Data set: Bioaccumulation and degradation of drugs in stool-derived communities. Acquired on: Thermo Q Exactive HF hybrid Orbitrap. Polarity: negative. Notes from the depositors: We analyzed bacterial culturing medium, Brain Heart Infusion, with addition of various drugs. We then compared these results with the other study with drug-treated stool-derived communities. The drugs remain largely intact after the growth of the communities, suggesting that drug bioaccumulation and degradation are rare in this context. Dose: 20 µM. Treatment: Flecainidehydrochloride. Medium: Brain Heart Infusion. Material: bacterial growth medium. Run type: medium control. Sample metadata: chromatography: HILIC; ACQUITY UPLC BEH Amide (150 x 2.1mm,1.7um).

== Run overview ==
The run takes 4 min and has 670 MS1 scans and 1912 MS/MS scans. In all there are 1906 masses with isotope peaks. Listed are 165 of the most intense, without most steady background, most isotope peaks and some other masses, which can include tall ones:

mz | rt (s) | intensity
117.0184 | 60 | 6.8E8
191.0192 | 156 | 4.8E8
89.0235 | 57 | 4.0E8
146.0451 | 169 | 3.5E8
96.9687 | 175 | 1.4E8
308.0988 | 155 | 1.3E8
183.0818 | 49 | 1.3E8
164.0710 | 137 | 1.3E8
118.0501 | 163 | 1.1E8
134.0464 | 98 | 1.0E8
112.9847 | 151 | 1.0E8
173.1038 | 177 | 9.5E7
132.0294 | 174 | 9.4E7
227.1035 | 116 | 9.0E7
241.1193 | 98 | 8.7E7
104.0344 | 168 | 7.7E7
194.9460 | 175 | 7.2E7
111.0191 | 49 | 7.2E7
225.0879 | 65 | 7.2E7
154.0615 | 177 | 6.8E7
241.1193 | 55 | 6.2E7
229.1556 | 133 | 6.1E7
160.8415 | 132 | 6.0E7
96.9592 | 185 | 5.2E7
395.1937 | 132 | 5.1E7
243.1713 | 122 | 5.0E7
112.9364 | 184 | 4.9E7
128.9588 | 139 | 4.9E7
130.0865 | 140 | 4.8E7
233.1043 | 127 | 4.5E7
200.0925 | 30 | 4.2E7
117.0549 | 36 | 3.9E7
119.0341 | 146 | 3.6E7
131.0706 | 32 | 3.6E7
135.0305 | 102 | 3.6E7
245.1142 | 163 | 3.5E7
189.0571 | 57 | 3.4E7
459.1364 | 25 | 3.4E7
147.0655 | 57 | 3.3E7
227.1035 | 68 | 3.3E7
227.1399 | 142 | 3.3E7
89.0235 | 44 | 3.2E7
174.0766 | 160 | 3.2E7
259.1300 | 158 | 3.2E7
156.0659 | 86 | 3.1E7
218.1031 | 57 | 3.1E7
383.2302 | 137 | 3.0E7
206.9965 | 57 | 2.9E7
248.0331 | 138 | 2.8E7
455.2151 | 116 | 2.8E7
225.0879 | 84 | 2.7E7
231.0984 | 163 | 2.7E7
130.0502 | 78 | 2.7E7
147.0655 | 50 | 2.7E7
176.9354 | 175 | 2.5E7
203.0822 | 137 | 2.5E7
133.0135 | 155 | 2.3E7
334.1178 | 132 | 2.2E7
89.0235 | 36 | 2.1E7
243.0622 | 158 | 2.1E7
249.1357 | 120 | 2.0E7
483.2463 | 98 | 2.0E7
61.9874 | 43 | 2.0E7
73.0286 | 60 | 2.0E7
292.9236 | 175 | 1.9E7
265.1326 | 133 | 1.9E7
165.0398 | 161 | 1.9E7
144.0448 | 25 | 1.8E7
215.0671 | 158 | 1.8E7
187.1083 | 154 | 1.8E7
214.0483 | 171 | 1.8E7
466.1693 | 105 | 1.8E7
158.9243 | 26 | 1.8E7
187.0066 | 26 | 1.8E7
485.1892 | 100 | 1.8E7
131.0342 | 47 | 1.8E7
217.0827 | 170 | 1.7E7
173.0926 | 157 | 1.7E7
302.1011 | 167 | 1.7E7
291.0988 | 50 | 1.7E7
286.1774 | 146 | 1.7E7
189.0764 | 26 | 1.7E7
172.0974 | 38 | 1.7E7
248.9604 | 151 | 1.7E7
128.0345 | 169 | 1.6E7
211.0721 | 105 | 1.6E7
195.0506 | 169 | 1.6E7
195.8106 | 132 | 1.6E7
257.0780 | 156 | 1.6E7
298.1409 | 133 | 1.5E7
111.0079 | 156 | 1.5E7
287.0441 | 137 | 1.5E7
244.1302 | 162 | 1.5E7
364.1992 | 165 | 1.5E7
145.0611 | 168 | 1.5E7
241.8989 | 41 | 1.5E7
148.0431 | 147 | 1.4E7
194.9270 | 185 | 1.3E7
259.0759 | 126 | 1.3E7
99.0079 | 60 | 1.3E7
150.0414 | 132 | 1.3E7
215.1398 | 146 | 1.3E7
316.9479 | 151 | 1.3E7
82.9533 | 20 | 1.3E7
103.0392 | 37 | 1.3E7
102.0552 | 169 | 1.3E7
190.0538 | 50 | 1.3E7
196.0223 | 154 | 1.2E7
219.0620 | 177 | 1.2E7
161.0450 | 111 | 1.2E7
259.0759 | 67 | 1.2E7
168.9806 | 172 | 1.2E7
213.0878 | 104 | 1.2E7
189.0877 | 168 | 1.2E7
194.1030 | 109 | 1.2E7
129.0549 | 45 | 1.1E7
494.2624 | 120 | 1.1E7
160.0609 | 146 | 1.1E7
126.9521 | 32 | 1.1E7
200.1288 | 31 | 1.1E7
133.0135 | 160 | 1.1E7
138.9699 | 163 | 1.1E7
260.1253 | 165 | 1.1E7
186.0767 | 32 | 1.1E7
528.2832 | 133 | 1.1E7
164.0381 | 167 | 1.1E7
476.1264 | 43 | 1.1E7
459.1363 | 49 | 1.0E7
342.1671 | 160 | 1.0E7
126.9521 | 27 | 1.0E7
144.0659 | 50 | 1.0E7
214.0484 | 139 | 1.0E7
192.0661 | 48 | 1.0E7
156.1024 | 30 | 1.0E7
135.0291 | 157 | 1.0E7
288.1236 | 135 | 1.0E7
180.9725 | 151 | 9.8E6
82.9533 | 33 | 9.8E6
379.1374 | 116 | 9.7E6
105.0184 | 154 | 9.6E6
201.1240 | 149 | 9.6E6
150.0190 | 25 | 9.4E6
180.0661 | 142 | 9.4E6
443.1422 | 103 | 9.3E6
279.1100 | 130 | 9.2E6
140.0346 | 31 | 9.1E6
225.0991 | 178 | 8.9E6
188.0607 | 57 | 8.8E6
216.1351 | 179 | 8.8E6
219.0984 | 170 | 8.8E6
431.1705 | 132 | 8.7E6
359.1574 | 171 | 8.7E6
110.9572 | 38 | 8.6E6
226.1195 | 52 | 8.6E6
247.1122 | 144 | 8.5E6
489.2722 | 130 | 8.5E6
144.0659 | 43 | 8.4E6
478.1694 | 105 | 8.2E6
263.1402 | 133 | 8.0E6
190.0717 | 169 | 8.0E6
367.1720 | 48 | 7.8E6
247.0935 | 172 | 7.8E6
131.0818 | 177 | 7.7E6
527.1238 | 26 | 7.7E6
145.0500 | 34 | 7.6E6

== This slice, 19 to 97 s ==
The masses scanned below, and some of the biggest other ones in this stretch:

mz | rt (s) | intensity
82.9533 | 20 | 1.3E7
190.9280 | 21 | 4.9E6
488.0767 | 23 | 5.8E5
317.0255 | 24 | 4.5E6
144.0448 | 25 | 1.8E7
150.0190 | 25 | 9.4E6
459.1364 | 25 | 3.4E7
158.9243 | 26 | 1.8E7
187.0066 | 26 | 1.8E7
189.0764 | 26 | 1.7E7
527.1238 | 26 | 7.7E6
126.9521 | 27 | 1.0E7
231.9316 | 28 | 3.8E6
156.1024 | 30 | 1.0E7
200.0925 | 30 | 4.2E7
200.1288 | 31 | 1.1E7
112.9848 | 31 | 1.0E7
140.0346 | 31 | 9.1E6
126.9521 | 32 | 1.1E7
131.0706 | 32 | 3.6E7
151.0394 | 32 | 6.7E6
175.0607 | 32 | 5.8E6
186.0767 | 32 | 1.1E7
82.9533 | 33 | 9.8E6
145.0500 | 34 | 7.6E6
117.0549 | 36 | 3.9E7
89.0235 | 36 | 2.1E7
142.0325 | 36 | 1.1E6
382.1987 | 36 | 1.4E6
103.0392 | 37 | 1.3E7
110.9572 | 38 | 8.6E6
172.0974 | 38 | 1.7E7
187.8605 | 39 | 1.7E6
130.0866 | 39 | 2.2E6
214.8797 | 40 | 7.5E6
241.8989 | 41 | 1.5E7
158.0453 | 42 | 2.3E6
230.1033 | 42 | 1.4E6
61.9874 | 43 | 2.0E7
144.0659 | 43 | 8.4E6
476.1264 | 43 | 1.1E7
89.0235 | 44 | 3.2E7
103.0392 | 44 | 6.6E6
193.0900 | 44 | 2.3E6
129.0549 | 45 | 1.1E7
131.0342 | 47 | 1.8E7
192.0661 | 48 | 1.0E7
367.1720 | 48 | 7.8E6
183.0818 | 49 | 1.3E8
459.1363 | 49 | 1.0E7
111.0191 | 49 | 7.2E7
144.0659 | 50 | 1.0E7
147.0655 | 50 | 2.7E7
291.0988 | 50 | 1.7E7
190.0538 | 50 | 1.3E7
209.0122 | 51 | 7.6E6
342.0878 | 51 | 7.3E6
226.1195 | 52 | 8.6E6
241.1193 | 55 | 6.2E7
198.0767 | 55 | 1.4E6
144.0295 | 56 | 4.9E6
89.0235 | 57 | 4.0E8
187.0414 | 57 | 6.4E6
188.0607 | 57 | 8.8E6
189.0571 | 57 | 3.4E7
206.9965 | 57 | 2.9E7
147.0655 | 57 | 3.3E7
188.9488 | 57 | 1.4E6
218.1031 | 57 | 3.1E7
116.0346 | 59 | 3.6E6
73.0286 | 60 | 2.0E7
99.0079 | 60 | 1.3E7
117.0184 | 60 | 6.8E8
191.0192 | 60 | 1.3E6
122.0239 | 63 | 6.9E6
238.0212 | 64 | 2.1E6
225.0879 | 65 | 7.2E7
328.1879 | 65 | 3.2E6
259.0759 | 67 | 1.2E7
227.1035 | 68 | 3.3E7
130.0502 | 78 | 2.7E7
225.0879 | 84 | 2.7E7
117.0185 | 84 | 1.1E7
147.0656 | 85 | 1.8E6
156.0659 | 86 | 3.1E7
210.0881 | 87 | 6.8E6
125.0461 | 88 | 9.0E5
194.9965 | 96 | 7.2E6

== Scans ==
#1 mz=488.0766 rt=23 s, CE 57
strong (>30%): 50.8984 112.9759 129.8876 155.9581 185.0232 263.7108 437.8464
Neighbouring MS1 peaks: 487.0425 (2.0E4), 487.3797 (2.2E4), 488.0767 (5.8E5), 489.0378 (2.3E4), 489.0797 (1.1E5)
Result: Likely inorganic or metal-containing ion. Estimated probability 0.65.

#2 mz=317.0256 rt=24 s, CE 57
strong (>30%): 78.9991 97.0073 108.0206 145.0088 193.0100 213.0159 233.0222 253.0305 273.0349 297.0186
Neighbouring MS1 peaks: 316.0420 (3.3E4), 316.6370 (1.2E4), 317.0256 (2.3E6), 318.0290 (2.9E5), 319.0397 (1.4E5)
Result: Tentative composition C11H7F6O4-. Estimated probability 0.51.
Possible structures for C11H8F6O4 [M-H]- (probability):
2,5-bis(2,2,2-trifluoroethoxy)benzoic acid, O=C(O)c1cc(OCC(F)(F)F)ccc1OCC(F)(F)F 0.43
none of these 0.57
Assigned peaks:
97.0073: C5H2FO-
273.0349: C10H7F6O2-
297.0186: C11H6F5O4-

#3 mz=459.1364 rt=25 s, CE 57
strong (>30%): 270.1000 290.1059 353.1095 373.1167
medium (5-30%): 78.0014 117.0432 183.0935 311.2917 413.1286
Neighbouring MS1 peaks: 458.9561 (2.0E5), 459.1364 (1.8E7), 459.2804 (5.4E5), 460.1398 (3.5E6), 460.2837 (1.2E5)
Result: Ion formula C18H21F6N2O5-; adduct and structure open. Estimated probability 1.00. Class: Benzene and substituted derivatives.
Assigned peaks:
413.1286: C17H19F6N2O3-

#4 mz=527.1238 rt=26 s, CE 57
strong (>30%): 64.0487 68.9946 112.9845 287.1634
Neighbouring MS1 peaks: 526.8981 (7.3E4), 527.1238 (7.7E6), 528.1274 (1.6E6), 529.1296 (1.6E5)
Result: Ion formula C19H22F6N2NaO7-; adduct and structure open. This ion alone may not settle the call. Estimated probability 0.96.

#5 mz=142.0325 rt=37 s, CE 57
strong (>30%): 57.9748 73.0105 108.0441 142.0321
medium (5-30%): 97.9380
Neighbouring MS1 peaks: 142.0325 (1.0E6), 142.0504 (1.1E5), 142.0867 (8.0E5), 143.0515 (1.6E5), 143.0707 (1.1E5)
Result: Ion formula C6H8NOS-; adduct and structure open. Estimated probability 0.94.
Assigned peaks:
57.9748: CNS-
73.0105: C3H5S-
108.0441: C6H6NO-
142.0321: C6H8NOS- (precursor)

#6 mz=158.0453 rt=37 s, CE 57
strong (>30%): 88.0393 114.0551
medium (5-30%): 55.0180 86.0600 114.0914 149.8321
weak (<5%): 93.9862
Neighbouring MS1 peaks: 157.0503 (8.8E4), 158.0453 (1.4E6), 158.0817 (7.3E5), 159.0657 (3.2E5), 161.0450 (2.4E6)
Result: Ion C6H8NO4-, likely [M-H]- of C6H9NO4; structure open. Estimated probability 0.83.
Possible structures for C6H9NO4 [M-H]- (probability):
2-(2-oxopropanoylamino)propanoic acid, CC(=O)C(=O)NC(C)C(=O)O 0.30
none of these 0.70
Assigned peaks:
55.0180: C3H3O-
86.0600: C4H8NO-
88.0393: C3H6NO2-
114.0551: C5H8NO2-

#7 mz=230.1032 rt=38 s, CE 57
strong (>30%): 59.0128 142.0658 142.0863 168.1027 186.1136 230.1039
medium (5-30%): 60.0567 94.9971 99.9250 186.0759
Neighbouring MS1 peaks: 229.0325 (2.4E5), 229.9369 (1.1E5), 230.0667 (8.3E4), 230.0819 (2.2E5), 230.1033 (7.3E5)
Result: Ion C10H16NO5-, likely [M-H]- of C10H17NO5; structure open. Estimated probability 0.73. Class: Carboxylic acids and derivatives.
Assigned peaks:
59.0128: C2H3O2-
142.0863: C7H12NO2-
168.1027: C9H14NO2-
186.0759: C8H12NO4-
186.1136: C9H16NO3-
230.1039: C10H16NO5- (precursor)

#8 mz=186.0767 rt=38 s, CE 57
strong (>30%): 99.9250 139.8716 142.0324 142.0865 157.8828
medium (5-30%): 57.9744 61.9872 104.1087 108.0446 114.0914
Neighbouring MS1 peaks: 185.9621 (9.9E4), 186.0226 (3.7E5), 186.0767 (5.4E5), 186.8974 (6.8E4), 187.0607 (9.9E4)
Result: Tentative composition C8H12NO4-. Much of the strong signal is not assigned to this ion. The spectrum may be mixed.

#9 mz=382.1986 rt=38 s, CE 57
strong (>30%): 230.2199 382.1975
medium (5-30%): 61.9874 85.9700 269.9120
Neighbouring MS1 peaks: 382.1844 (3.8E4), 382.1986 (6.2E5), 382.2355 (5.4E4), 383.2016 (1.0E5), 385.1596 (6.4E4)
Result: Ion formula C18H28N3O6-; adduct and structure open. A better scan would help confirm this.

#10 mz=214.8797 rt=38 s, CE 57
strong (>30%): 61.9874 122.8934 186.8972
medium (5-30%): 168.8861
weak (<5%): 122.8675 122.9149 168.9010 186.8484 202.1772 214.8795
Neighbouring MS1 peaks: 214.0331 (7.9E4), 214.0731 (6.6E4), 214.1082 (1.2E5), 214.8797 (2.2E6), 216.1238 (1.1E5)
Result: Likely inorganic or metal-containing ion. Estimated probability 0.80.

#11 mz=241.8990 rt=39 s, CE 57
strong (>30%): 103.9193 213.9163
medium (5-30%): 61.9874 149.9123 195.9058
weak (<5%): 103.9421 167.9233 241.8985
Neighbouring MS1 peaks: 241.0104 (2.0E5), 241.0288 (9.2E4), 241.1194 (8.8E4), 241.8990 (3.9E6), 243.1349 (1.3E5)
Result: Likely inorganic or metal-containing ion. Estimated probability 0.80.

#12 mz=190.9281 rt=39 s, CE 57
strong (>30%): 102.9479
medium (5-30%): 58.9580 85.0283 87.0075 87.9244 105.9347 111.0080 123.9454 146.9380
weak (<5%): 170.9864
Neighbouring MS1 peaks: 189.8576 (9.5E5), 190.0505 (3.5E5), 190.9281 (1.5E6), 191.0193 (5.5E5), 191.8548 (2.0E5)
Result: Likely inorganic or metal-containing ion. Estimated probability 0.80.

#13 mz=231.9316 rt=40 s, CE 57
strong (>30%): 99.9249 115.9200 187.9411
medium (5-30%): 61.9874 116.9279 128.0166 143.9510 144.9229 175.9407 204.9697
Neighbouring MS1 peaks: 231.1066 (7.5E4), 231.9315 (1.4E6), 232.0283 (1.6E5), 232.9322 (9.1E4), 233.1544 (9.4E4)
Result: Likely inorganic or metal-containing ion. Estimated probability 0.80.

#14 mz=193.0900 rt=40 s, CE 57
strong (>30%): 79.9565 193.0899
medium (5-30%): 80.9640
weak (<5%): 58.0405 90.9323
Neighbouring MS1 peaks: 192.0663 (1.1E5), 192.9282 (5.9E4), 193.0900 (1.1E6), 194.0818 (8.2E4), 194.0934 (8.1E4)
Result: [M-H]- of C8H18O3S; best candidate, uncertain: octane-1-sulfonic acid, CCCCCCCCS(=O)(=O)O. Estimated probability 0.66. Class: Organic sulfonic acids and derivatives.
Possible structures for C8H18O3S [M-H]- (probability):
octane-1-sulfonic acid, CCCCCCCCS(=O)(=O)O 0.66
none of these 0.34
Assigned peaks:
80.9640: HO3S-
193.0899: C8H17O3S- (precursor)

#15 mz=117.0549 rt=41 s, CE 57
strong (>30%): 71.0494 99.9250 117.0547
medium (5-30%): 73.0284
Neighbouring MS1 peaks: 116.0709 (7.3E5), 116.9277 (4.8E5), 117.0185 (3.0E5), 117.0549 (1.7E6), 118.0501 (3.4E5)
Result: Ion formula C5H9O3-; adduct and structure open.

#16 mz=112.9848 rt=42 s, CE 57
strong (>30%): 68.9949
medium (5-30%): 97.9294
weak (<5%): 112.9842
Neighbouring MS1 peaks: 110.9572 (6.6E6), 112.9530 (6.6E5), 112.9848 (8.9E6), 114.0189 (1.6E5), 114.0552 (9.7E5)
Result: [M-H]- of C2HF3O2, probably Trifluoroacetic acid, O=C(O)C(F)(F)F. Estimated probability 0.82. Class: Carboxylic acids and derivatives.
Possible structures for C2HF3O2 [M-H]- (probability):
Trifluoroacetic acid, O=C(O)C(F)(F)F 0.82
none of these 0.18
Assigned peaks:
68.9949: CF3-
112.9842: C2F3O2- (precursor)

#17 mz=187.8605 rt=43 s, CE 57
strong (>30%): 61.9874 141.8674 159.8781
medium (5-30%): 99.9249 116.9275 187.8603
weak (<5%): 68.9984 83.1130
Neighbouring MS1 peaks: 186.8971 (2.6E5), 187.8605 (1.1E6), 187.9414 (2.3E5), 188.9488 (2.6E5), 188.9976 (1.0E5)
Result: Likely inorganic or metal-containing ion. Estimated probability 0.80.

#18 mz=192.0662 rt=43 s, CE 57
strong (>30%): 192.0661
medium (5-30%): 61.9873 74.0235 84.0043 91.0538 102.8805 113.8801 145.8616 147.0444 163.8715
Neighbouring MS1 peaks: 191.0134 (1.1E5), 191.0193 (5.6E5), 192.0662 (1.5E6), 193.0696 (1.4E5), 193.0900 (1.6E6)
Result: Ion formula C10H10NO3-; adduct and structure open.

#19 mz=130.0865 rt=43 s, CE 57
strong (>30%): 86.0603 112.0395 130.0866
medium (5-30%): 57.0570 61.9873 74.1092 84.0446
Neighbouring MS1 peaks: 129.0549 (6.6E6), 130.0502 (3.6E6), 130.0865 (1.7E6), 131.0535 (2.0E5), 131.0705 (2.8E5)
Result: Ion C6H12NO2-, likely [M-H]- of C6H13NO2; structure open. Estimated probability 0.77. The spectrum may be mixed.
Assigned peaks:
84.0446: C4H6NO-
86.0603: C4H8NO-
130.0866: C6H12NO2- (precursor)

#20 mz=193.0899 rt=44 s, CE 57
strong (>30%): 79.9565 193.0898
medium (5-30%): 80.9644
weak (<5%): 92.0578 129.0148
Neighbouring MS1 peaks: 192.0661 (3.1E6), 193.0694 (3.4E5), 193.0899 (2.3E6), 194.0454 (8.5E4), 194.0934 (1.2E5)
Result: Tentative composition C8H17O3S-. Estimated probability 0.52.
Possible structures for C8H18O3S [M-H]- (probability):
octane-1-sulfonic acid, CCCCCCCCS(=O)(=O)O 0.21
2-methylheptane-1-sulfonic acid, CCCCCC(C)CS(=O)(=O)O 0.03
none of these 0.76
Assigned peaks:
80.9644: HO3S-
193.0898: C8H17O3S- (precursor)

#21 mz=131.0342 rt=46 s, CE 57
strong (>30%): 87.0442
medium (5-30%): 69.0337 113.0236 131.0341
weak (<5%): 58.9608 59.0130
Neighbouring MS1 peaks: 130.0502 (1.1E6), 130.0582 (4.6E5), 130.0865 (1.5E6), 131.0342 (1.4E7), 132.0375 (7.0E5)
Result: Ion formula C5H7O4-; adduct and structure open. Estimated probability 1.00.
Assigned peaks:
69.0337: C4H5O-
87.0442: C4H7O2-
113.0236: C5H5O3-
131.0341: C5H7O4- (precursor)

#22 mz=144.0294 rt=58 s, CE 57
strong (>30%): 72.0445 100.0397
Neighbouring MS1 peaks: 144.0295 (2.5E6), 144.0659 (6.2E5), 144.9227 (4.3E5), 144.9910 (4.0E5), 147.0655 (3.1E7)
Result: Ion formula C5H6NO4-; adduct and structure open. Estimated probability 0.98.
Assigned peaks:
72.0445: C3H6NO-
100.0397: C4H6NO2-

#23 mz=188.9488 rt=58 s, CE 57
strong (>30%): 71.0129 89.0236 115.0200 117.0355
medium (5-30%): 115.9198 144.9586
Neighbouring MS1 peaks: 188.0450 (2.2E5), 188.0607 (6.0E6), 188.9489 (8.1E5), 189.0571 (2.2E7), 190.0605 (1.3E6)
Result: Unknown. The spectrum may be mixed.

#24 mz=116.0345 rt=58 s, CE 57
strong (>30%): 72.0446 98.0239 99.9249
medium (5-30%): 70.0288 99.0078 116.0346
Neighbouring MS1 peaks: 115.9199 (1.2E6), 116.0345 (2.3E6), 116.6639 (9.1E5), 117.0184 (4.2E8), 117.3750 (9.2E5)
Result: Ion formula C4H6NO3-; adduct and structure open. Estimated probability 1.00. Class: Fatty Acyls.
Assigned peaks:
70.0288: C3H4NO-
72.0446: C3H6NO-
98.0239: C4H4NO2-
99.0078: C4H3O3-
116.0346: C4H6NO3- (precursor)

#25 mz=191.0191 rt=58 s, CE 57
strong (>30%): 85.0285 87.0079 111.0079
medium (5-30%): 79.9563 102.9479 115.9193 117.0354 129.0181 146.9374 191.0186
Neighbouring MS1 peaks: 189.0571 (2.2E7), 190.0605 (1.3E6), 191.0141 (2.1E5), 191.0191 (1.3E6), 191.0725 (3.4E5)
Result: Citric acid, C6H8O7, [M-H]-, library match (level 2). SMILES O=C(O)CC(O)(CC(=O)O)C(=O)O Stereochemistry is not determined. Belongs to Carboxylic acids and derivatives.
Assigned peaks:
85.0285: C4H5O2-
87.0079: C3H3O3-
111.0079: C5H3O3-
129.0181: C5H5O4-
191.0186: C6H7O7- (precursor)

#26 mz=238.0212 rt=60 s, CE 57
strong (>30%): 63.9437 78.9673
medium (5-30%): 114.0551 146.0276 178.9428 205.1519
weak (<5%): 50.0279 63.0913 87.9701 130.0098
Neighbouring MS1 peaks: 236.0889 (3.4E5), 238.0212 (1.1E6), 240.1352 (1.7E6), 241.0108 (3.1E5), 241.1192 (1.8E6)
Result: Ion C7H12NO4S2-, likely [M-H]- of C7H13NO4S2; structure open. Estimated probability 0.97. Class: Carboxylic acids and derivatives.
Possible structures for C7H13NO4S2 [M-H]- (probability):
CSSCC(NC(=O)C(C)O)C(=O)O (in silico) 0.08
CSSCC(NC(C)C(=O)O)C(=O)O (in silico) 0.07
none of these 0.85
Assigned peaks:
78.9673: CH3S2-
114.0551: C5H8NO2-
146.0276: C5H8NO2S-

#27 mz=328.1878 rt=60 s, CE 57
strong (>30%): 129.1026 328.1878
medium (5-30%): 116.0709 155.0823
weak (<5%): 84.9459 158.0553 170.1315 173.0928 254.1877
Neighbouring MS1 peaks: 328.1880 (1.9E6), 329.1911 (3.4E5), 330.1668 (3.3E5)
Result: Ion formula C15H26N3O5-; adduct and structure open. Estimated probability 0.94.
Assigned peaks:
116.0709: C5H10NO2-
129.1026: C6H13N2O-
155.0823: C7H11N2O2-
158.0553: C5H8N3O3-
173.0928: C7H13N2O3-
254.1877: C13H24N3O2-
328.1878: C15H26N3O5- (precursor)

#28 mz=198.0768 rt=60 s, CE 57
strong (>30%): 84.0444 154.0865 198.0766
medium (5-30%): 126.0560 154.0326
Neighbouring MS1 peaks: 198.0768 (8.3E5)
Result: Ion C9H12NO4-, likely [M-H]- of C9H13NO4; structure open. Estimated probability 0.81.
Possible structures for C9H13NO4 [M-H]- (probability):
NCC12CCC(C(=O)O)(CC(=O)C1)O2 (in silico) 0.07
2-Amino-4-methylbicyclo[3.1.0]hexane-2,6-dicarboxylicacid, CC1CC(N)(C(=O)O)C2C(C(=O)O)C12 0.05
none of these 0.88
Assigned peaks:
84.0444: C4H6NO-
126.0560: C6H8NO2-
154.0865: C8H12NO2-
198.0766: C9H12NO4- (precursor)

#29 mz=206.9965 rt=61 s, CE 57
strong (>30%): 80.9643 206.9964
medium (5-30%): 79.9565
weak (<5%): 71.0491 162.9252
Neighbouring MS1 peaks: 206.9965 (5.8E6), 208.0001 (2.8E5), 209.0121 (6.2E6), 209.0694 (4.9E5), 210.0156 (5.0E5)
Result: Ion C6H7O6S-, likely [M-H]- of C6H8O6S; structure open. Estimated probability 0.99.
Possible structures for C6H8O6S [M-H]- (probability):
2-(2,5-dioxooxolan-3-yl)ethanesulfonic acid, O=C1CC(CCS(=O)(=O)O)C(=O)O1 0.10
hydroxy-[5-(hydroxymethyl)furan-2-yl]methanesulfonic acid, O=S(=O)(O)C(O)c1ccc(CO)o1 0.06
none of these 0.84
Assigned peaks:
80.9643: HO3S-
206.9964: C6H7O6S- (precursor)

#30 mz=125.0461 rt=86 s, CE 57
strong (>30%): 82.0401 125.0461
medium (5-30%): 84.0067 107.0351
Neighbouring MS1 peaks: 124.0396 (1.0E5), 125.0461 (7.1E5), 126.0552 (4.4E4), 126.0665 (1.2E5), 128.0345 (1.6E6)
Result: Ion C4H5N4O-, likely [M-H]- of C4H6N4O; structure open. Estimated probability 0.92.
Possible structures for C4H6N4O [M-H]- (probability):
5-Aminoimidazole-4-carboxamide, NC(=O)c1nc[nH]c1N 0.48
1H-imidazol-5-ylurea, NC(=O)Nc1cnc[nH]1 0.04
none of these 0.48
Assigned peaks:
82.0401: C3H4N3-
107.0351: C4H3N4-
125.0461: C4H5N4O- (precursor)

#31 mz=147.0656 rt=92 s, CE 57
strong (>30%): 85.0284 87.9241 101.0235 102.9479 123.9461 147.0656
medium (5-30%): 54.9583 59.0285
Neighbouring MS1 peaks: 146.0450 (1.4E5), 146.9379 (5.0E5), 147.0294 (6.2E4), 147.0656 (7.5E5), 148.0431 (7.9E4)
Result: Ion formula C6H11O4-; adduct and structure open. A better scan would help confirm this. Much of the strong signal is not assigned to this ion.

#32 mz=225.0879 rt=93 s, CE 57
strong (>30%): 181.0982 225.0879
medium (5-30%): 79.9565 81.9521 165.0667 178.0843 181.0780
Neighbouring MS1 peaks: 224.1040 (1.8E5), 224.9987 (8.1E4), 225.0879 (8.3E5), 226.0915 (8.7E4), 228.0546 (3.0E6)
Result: Tentative composition C10H13N2O4-. Estimated probability 0.78.
Assigned peaks:
165.0667: C8H9N2O2-
181.0982: C9H13N2O2-
225.0879: C10H13N2O4- (precursor)

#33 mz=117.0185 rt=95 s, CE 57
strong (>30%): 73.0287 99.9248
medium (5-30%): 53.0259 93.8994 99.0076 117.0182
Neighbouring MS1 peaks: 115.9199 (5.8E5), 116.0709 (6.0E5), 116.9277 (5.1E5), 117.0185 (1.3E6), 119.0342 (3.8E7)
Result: [M-H]- of C4H6O4, probably Succinic acid, O=C(O)CCC(=O)O. Estimated probability 0.75.
Possible structures for C4H6O4 [M-H]- (probability):
Succinic acid, O=C(O)CCC(=O)O 0.75
none of these 0.25
Assigned peaks:
73.0287: C3H5O2-
99.0076: C4H3O3-
117.0182: C4H5O4- (precursor)

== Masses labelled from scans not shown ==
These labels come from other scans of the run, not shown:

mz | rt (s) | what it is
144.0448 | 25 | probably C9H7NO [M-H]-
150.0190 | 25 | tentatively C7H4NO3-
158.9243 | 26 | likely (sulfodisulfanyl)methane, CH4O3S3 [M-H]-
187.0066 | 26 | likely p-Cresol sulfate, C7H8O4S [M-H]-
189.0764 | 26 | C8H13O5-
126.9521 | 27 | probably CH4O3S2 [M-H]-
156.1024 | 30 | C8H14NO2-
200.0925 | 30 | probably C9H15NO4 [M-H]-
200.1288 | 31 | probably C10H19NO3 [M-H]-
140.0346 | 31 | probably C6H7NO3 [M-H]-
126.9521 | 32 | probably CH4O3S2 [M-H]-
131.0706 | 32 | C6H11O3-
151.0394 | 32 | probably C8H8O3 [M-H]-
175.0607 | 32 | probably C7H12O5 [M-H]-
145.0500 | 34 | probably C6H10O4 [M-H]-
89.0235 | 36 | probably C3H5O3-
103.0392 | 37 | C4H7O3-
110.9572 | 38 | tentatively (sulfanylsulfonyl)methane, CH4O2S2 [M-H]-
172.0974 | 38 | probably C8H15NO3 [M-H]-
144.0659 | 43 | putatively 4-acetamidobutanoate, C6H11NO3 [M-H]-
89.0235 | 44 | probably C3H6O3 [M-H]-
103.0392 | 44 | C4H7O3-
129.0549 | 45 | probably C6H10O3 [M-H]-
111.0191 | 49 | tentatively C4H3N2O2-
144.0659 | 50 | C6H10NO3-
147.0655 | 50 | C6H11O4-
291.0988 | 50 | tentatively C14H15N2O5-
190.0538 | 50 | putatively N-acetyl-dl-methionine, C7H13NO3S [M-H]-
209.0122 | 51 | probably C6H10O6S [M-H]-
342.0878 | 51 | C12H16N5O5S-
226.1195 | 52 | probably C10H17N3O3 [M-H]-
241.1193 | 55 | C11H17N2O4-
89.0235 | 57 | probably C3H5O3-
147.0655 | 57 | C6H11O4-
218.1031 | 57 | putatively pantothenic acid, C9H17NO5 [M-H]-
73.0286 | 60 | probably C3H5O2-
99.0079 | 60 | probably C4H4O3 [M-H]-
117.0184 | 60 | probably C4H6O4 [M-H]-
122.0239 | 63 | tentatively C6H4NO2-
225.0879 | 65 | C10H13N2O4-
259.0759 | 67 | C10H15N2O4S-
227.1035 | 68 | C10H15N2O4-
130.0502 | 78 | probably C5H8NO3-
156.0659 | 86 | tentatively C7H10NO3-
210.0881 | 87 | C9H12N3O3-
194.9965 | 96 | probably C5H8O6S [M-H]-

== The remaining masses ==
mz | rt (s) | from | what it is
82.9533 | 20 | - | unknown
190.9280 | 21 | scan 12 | probably an inorganic or metal-containing ion
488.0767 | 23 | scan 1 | probably an inorganic or metal-containing ion
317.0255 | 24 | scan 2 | tentatively C11H7F6O4-
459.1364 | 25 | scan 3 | C18H21F6N2O5-
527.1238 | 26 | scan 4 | probably C19H22F6N2NaO7-
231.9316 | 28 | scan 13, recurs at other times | probably an inorganic or metal-containing ion (perhaps background, or a peak's tail)
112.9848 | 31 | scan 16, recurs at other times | likely Trifluoroacetic acid, C2HF3O2 [M-H]-, usually a lab contaminant (perhaps background, or a peak's tail)
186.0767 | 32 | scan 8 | tentatively C8H12NO4- (the spectrum may be mixed)
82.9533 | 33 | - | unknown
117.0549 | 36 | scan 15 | probably C5H9O3-
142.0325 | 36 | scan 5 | C6H8NOS-
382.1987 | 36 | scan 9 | probably C18H28N3O6-
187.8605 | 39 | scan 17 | probably an inorganic or metal-containing ion
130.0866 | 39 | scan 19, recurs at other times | probably C6H13NO2 [M-H]- (the spectrum may be mixed) (perhaps background, or a peak's tail)
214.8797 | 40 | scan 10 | probably an inorganic or metal-containing ion
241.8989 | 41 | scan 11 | probably an inorganic or metal-containing ion
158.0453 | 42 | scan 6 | probably C6H9NO4 [M-H]-
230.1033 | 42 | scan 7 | probably C10H17NO5 [M-H]-
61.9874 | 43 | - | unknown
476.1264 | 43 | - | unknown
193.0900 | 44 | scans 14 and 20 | tentatively octane-1-sulfonic acid, C8H18O3S [M-H]-, usually a lab contaminant
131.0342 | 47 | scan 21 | C5H7O4-
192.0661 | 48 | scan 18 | probably C10H10NO3-
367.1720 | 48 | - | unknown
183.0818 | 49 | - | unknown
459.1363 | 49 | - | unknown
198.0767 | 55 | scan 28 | probably C9H13NO4 [M-H]-
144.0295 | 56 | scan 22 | C5H6NO4-
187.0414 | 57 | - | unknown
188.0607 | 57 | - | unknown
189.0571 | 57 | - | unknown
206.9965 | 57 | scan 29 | probably C6H8O6S [M-H]-
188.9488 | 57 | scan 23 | unknown
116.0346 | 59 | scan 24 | C4H6NO3-
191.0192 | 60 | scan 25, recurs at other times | putatively Citric acid, C6H8O7 [M-H]- (perhaps background, or a peak's tail)
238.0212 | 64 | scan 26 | probably C7H13NO4S2 [M-H]-
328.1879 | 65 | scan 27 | C15H26N3O5-
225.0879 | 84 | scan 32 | tentatively C10H13N2O4-
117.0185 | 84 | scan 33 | likely Succinic acid, C4H6O4 [M-H]-
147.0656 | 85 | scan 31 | probably C6H11O4- (the spectrum may be mixed)
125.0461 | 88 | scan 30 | probably C4H6N4O [M-H]-